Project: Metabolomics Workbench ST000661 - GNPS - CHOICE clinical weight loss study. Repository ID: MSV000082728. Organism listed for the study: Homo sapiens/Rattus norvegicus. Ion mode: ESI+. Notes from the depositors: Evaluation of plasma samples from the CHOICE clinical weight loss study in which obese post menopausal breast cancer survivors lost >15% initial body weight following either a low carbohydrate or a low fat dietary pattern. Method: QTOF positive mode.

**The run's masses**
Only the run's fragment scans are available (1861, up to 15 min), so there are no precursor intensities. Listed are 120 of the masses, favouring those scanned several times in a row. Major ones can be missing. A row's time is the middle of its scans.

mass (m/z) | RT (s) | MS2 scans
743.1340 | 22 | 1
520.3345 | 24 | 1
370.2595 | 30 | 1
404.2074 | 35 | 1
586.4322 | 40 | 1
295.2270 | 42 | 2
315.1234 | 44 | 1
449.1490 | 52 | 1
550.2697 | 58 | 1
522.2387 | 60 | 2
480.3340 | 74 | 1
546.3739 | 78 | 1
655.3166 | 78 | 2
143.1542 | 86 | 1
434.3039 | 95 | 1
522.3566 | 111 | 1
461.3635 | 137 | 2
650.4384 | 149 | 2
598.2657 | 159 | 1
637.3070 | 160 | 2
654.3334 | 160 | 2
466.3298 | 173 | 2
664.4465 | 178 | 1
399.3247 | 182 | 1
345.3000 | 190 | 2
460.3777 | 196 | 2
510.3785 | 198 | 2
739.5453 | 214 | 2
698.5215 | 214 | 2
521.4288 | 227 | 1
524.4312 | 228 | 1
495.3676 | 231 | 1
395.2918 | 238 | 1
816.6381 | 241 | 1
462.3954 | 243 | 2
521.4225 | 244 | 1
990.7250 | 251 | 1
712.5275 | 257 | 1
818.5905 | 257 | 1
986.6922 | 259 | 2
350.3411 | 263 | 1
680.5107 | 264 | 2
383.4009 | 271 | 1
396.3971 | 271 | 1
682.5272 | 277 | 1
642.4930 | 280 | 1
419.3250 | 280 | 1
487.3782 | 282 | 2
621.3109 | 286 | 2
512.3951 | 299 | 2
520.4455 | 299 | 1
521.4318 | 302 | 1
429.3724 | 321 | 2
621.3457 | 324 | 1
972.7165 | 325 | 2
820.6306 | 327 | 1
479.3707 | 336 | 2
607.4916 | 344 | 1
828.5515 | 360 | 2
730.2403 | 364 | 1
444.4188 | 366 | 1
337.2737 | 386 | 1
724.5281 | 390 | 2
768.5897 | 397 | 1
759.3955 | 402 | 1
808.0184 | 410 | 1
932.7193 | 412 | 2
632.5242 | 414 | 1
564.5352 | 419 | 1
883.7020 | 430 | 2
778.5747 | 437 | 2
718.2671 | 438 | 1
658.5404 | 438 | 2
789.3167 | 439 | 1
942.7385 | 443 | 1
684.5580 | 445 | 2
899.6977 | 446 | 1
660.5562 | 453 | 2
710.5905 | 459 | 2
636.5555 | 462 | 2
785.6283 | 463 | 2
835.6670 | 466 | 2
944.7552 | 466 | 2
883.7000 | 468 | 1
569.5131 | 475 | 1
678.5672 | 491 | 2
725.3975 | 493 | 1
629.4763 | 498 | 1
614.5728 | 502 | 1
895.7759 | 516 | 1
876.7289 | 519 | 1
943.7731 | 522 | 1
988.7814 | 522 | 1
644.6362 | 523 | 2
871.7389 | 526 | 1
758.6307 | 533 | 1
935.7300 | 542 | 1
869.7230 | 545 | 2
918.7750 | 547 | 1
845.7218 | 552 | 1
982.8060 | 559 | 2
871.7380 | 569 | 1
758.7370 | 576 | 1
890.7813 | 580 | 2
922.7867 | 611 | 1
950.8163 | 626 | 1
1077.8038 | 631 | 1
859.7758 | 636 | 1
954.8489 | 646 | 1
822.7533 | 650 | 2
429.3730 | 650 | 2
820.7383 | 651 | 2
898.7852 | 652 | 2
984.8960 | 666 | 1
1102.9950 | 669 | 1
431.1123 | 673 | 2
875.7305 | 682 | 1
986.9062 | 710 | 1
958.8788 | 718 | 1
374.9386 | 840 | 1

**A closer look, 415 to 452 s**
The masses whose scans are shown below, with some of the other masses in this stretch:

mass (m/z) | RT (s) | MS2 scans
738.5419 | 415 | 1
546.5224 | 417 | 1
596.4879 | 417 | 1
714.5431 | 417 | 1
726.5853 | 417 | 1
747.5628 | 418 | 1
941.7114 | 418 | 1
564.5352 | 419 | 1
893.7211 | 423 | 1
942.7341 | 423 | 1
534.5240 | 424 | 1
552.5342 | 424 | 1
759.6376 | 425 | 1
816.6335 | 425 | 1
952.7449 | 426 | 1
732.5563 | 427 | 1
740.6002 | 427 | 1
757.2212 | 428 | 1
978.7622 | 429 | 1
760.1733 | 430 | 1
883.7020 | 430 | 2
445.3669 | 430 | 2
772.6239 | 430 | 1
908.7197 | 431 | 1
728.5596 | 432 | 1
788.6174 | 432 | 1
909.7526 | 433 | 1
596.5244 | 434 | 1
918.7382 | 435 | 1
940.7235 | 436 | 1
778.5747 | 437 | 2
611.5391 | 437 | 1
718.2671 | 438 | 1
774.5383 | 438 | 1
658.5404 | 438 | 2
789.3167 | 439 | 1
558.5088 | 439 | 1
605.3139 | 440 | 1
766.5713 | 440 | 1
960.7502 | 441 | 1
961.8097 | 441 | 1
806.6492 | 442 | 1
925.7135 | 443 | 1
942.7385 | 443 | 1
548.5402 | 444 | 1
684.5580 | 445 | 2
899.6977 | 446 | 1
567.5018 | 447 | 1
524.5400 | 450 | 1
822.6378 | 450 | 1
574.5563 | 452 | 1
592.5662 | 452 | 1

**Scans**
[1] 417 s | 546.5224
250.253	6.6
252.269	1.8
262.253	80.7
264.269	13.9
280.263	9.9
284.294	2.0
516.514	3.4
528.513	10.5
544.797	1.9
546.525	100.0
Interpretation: Composition C36H68NO2+; not identified further. Confidence 1.00. Class: Fatty Acyls.
Peak assignments: 546.525 C36H68NO2+ precursor | 528.513 C36H66NO+ (loss of H2O) | 516.514 C35H66NO+ (loss of CH2O) | 280.263 C18H34NO+ | 264.269 C18H34N+ | 262.253 C18H32N+ | 250.253 C17H32N+

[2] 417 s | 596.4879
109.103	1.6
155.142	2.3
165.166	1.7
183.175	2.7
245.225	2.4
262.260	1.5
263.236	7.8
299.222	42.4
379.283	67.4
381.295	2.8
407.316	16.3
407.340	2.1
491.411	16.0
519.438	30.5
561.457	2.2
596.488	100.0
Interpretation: Tentative composition C35H66NO6+.
Peak assignments: 596.488 C35H66NO6+ precursor | 491.411 C31H55O4+ (loss of C4H11NO2) | 407.316 C25H43O4+ (loss of C10H23NO2) | 379.283 C23H39O4+ | 299.222 C17H31O4+

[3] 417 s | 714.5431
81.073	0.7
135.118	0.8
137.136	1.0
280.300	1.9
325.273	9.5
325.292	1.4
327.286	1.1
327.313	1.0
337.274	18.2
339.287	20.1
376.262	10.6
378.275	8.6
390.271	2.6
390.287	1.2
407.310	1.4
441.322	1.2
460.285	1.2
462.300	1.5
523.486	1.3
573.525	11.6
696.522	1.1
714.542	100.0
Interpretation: Composition C40H77NO7P+; not identified further. Confidence 0.97. Class: Glycerophospholipids.
Peak assignments: 714.542 C40H77NO7P+ precursor | 573.525 C38H69O3+ (loss of C2H8NO4P) | 523.486 C37H63O+ | 462.300 C23H45NO6P+ | 460.285 C23H43NO6P+ | 378.275 C23H38O4+• | 337.274 C21H37O3+ | 325.273 C20H37O3+ | 280.300 C19H38N+ | 135.118 C10H15+

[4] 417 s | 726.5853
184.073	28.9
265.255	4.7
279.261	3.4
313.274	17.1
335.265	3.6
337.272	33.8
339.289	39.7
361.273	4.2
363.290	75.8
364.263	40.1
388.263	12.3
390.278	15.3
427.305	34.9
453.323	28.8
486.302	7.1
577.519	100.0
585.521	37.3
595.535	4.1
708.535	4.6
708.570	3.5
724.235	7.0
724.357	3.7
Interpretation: Tentative composition C42H80NO8+. Confidence 0.58.
Peak assignments: 577.519 C37H69O4+ (loss of C5H11NO4) | 453.323 C26H45O6+ | 427.305 C24H43O6+ | 390.278 C27H36NO+ | 388.263 C27H34NO+ | 364.263 C25H34NO+ | 363.290 C23H39O3+ | 361.273 C23H37O3+ | 339.289 C21H39O3+ | 313.274 C19H37O3+

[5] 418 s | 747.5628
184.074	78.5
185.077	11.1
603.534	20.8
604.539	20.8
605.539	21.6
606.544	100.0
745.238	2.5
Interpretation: Neutral losses: C2H8NO4P to 606.544. Candidate ion formulas, none certain: C40H80N2O8P+, score 0.24. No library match.

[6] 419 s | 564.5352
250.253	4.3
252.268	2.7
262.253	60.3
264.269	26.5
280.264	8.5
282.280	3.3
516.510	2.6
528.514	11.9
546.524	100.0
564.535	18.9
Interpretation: A weak lead: Cer 36:2;O2, C36H69NO3, [M+H]+. Confidence 0.58.
Peak assignments: 564.535 C36H70NO3+ precursor | 546.524 C36H68NO2+ (loss of H2O) | 528.514 C36H66NO+ (loss of 2 H2O) | 280.264 C18H34NO+ | 264.269 C18H34N+ | 262.253 C18H32N+ | 250.253 C17H32N+

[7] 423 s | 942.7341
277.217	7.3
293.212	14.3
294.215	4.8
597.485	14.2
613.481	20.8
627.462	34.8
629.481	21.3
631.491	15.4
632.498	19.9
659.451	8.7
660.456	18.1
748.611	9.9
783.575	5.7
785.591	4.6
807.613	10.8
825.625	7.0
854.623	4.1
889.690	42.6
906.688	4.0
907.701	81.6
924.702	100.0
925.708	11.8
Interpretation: Neutral losses: NH3 to 925.708, H2O + NH3 to 907.701. No formula scored well. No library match.

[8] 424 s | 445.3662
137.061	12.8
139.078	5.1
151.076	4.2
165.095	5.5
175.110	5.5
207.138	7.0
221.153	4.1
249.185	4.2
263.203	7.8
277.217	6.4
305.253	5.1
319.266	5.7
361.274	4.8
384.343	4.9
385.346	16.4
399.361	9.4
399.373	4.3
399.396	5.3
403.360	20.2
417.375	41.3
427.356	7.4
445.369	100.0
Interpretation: Tentative composition C29H49O3+. This scan alone may not settle the call. Confidence 0.90.
Peak assignments: 445.369 C29H49O3+ precursor | 427.356 C29H47O2+ (loss of H2O) | 417.375 C28H49O2+ (loss of CO) | 399.361 C28H47O+ (loss of CH2O2) | 385.346 C27H45O+ (loss of C2H4O2) | 361.274 C23H37O3+ (loss of C6H12) | 277.217 C18H29O2+ (loss of C11H20O) | 249.185 C16H25O2+ (loss of C13H24O) | 221.153 C14H21O2+ | 207.138 C13H19O2+ | 151.076 C9H11O2+
Candidates for C29H48O3 [M+H]+, with the chance of each: CC(=O)Oc1cc(C)c2c(c1)CCC(C)(CCCC(C)CCCC(C)CCCC(C)C)O2, p=0.08 | CC(=CCC1=C(C)C(=O)C2(C)OC2(C)C1=O)CCCC(C)CCCC(C)CCCC(C)C, p=0.03 | other, p=0.89

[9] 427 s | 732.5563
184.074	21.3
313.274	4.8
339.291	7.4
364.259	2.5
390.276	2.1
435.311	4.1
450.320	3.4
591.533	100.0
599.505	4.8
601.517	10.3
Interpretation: Composition C40H79NO8P+; not identified further. Confidence 0.99. Class: Glycerophospholipids.
Peak assignments: 601.517 C39H69O4+ | 599.505 C39H67O4+ | 591.533 C38H71O4+ (loss of C2H8NO4P) | 339.291 C21H39O3+ | 313.274 C19H37O3+ | 184.074 C5H15NO4P+

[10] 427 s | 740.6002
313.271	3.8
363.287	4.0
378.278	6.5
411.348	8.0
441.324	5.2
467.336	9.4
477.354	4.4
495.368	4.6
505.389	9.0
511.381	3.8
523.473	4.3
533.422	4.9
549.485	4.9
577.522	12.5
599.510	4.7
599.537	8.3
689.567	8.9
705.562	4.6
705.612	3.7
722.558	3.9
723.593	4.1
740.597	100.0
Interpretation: Neutral losses: H2O + NH3 to 705.562. No formula scored well. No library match.

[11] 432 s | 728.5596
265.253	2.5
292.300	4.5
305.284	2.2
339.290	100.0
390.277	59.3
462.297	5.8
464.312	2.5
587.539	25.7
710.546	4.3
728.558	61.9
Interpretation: A weak lead: PE O-36:3, C41H78NO7P, [M+H]+. Confidence 0.56.
Peak assignments: 728.558 C41H79NO7P+ precursor | 710.546 C41H77NO6P+ (loss of H2O) | 587.539 C39H71O3+ (loss of C2H8NO4P) | 462.297 C23H45NO6P+ | 390.277 C20H41NO4P+ | 339.290 C21H39O3+ | 292.300 C20H38N+

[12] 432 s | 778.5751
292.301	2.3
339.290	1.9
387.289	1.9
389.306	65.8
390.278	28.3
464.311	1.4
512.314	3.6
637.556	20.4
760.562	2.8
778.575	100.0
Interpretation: C45H81NO7P+; most likely C45H80NO7P as [M+H]+. No structure assigned. Confidence 0.99. Class: Glycerophospholipids.
Peak assignments: 778.575 C45H81NO7P+ precursor | 760.562 C45H79NO6P+ (loss of H2O) | 637.556 C43H73O3+ (loss of C2H8NO4P) | 512.314 C27H47NO6P+ | 389.306 C25H41O3+

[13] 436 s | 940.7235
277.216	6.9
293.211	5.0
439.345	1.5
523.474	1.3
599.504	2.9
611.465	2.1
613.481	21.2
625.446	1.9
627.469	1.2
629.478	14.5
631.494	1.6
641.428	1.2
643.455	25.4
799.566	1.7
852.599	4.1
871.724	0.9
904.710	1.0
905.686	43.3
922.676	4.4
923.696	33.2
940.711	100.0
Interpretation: Neutral losses: NH3 to 923.696, H2O + NH3 to 905.686. No formula scored well. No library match.

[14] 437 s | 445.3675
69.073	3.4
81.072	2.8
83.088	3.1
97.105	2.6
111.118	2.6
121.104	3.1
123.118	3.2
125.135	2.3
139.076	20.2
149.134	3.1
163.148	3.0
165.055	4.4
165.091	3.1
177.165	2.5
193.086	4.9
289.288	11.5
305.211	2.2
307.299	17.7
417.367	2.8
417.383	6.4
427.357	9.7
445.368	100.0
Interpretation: Composition C29H49O3+; not identified further. Confidence 0.98.
Peak assignments: 445.368 C29H49O3+ precursor | 427.357 C29H47O2+ (loss of H2O) | 307.299 C21H39O+ (loss of C8H10O2) | 305.211 C19H29O3+ (loss of C10H20) | 289.288 C21H37+ (loss of C8H12O3) | 193.086 C11H13O3+ | 165.091 C10H13O2+ | 165.055 C9H9O3+ | 163.148 C12H19+ | 149.134 C11H17+ | 139.076 C8H11O2+ | 123.118 C9H15+

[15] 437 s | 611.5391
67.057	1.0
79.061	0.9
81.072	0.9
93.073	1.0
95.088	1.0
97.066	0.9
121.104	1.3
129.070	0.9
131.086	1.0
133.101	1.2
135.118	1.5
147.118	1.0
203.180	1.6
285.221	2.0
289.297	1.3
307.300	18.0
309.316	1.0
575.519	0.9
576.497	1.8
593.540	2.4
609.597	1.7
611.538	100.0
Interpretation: Candidate ion formulas, none certain: C41H71O3+, score 0.67. If right, neutral C41H70O3, [M+H]+. If C41H71O3+: peaks explained: 575.519 C41H67O+, 309.316 C21H41O+, 307.300 C21H39O+, 285.221 C20H29O+, 203.180 C15H23+, 147.118 C11H15+, 135.118 C10H15+, 133.101 C10H13+, 131.086 C10H11+, 129.070 C10H9+. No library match.

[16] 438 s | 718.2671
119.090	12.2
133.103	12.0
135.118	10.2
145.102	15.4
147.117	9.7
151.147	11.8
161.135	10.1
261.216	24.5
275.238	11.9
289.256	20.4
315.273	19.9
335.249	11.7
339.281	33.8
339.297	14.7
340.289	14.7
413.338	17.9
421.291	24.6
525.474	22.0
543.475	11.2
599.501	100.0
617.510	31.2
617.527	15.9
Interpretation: Fragments with one fitting formula: 147.117 C11H15+, 145.102 C11H13+, 135.118 C10H15+. No formula scored well. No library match.

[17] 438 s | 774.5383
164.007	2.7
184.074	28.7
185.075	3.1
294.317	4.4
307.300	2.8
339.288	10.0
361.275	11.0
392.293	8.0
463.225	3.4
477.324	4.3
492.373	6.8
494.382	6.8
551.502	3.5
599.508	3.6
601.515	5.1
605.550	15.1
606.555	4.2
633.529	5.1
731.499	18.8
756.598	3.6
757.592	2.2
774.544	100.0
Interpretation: Tentative composition C43H78NNaO7P+. Confidence 0.75. Class: Glycerophospholipids. This scan alone may not settle the call.
Peak assignments: 774.544 C43H78NNaO7P+ precursor | 731.499 C41H73NaO7P+ (loss of C2H5N) | 599.508 C42H65NO+• | 463.225 C23H37NaO6P+ | 361.275 C23H37O3+ | 339.288 C19H40NaO3+ | 307.300 C21H39O+ | 294.317 C20H40N+

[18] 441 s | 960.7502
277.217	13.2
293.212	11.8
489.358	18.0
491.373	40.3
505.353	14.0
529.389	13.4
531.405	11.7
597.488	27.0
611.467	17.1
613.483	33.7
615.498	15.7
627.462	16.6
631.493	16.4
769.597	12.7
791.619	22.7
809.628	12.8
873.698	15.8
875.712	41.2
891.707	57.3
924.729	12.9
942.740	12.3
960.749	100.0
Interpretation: Neutral losses: H2O to 942.740, 2 H2O to 924.729. No formula scored well. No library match.

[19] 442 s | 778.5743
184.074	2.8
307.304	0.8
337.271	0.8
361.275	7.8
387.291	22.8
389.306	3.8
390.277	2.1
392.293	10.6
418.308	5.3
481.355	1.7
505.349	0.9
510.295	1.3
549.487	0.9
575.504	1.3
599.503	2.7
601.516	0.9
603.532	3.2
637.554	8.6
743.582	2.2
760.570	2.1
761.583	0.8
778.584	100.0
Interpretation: Neutral losses: C2H8NO4P to 637.554. No formula scored well. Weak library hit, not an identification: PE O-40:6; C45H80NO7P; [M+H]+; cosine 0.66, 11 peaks. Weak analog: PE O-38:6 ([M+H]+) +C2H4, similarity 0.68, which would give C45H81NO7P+.

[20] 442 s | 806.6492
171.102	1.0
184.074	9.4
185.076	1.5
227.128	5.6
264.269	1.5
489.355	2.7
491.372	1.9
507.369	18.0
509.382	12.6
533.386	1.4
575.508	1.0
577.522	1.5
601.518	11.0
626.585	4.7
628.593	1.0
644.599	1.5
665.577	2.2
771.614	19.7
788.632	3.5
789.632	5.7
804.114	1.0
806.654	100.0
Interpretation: Neutral losses: H2O + NH3 to 771.614, C6H12O6 to 626.585. No formula scored well. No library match.

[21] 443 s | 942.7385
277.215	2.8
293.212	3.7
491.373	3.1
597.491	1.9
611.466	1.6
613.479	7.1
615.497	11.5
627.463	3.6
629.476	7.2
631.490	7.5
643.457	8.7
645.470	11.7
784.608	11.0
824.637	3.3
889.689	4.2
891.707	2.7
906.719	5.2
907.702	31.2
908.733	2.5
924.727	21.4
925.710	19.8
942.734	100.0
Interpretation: Neutral losses: NH3 to 925.710, H2O to 924.727, H2O + NH3 to 907.702, 2 H2O to 906.719. No formula scored well. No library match.

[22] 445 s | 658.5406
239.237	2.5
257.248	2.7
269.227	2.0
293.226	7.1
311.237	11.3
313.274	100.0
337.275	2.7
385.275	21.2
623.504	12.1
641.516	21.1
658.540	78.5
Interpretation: DG 16:0_22:6, C41H68O5, [M+NH4]+; diacylglycerol by its class-specific fragments.
Peak assignments: 658.540 C41H72NO5+ precursor | 641.516 C41H69O5+ (loss of NH3) | 623.504 C41H67O4+ (loss of H2O + NH3) | 385.275 C25H37O3+ | 313.274 C19H37O3+ | 311.237 C22H31O+ | 293.226 C22H29+

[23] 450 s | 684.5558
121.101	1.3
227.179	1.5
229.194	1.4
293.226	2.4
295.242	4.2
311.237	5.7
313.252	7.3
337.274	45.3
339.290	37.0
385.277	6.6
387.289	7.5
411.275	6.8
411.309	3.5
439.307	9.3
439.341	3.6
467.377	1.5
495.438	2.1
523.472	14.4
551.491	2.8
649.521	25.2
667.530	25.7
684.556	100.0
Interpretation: Composition C43H74NO5+; not identified further. Confidence 1.00. Class: Glycerolipids.
Peak assignments: 684.556 C43H74NO5+ precursor | 667.530 C43H71O5+ (loss of NH3) | 649.521 C43H69O4+ (loss of H2O + NH3) | 523.472 C33H63O4+ (loss of C10H11NO) | 439.341 C26H47O5+ | 439.307 C28H41NO3+• | 411.309 C24H43O5+ | 411.275 C26H37NO3+• | 387.289 C25H39O3+ | 339.290 C21H39O3+ | 337.274 C21H37O3+ | 313.252 C22H33O+ | 311.237 C22H31O+ | 295.242 C22H31+ | 293.226 C22H29+

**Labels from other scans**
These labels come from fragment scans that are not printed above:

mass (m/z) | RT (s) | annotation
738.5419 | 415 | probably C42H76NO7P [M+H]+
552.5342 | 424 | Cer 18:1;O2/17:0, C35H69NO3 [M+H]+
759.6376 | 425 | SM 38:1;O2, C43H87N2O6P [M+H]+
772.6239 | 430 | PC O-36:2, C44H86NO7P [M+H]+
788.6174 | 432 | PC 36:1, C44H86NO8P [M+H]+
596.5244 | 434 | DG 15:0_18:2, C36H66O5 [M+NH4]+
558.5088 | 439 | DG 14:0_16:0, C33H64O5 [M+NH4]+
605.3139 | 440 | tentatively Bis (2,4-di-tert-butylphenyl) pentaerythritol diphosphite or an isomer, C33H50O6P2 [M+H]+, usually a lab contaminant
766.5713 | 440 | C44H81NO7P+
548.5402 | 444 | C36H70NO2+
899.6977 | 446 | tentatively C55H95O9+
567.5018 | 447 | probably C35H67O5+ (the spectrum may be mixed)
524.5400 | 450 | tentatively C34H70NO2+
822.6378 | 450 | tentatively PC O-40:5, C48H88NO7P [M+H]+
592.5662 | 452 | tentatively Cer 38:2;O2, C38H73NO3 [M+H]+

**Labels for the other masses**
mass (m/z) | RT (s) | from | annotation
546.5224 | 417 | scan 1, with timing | probably [M+H-H2O]+ of the molecule that gives 564.5352 (tentatively Cer 36:2;O2)
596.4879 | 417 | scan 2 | tentatively C35H66NO6+
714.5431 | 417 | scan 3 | C40H77NO7P+
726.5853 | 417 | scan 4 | tentatively C42H80NO8+
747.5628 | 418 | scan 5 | unknown
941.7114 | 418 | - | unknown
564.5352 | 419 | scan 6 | tentatively Cer 36:2;O2, C36H69NO3 [M+H]+
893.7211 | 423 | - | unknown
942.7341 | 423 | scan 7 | unknown
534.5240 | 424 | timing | probably [M+H-H2O]+ of the molecule that gives 552.5342 (Cer 18:1;O2/17:0)
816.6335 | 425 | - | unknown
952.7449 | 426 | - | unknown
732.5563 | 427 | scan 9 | C40H79NO8P+
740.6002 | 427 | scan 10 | unknown
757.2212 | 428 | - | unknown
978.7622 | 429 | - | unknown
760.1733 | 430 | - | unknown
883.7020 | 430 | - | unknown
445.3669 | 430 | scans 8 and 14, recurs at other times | tentatively C29H49O3+ (perhaps background, or a peak's tail)
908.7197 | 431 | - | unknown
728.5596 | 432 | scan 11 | tentatively PE O-36:3, C41H78NO7P [M+H]+
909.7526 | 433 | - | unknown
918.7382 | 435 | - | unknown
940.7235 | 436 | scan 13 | unknown
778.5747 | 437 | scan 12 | probably C45H80NO7P [M+H]+
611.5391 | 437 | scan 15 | unknown
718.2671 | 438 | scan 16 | unknown
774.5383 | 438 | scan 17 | tentatively C43H78NNaO7P+
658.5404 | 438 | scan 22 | DG 16:0_22:6, C41H68O5 [M+NH4]+
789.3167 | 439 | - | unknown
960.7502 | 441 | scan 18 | unknown
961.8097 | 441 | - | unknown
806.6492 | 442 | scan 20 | unknown
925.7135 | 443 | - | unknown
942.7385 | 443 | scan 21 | unknown
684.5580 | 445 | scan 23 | C43H74NO5+
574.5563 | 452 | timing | probably [M+H-H2O]+ of the molecule that gives 592.5662 (tentatively Cer 38:2;O2)

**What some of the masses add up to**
- At 419 s, 2 masses probably come from one molecule, tentatively Cer 36:2;O2 (C36H69NO3): 564.5352 [M+H]+ and 546.5224 [M+H-H2O]+.
- At 424 s, 2 masses probably come from one molecule, Cer 18:1;O2/17:0 (C35H69NO3): 552.5342 [M+H]+ and 534.5240 [M+H-H2O]+.
- At 452 s, 2 masses probably come from one molecule, tentatively Cer 38:2;O2 (C38H73NO3): 592.5662 [M+H]+ and 574.5563 [M+H-H2O]+.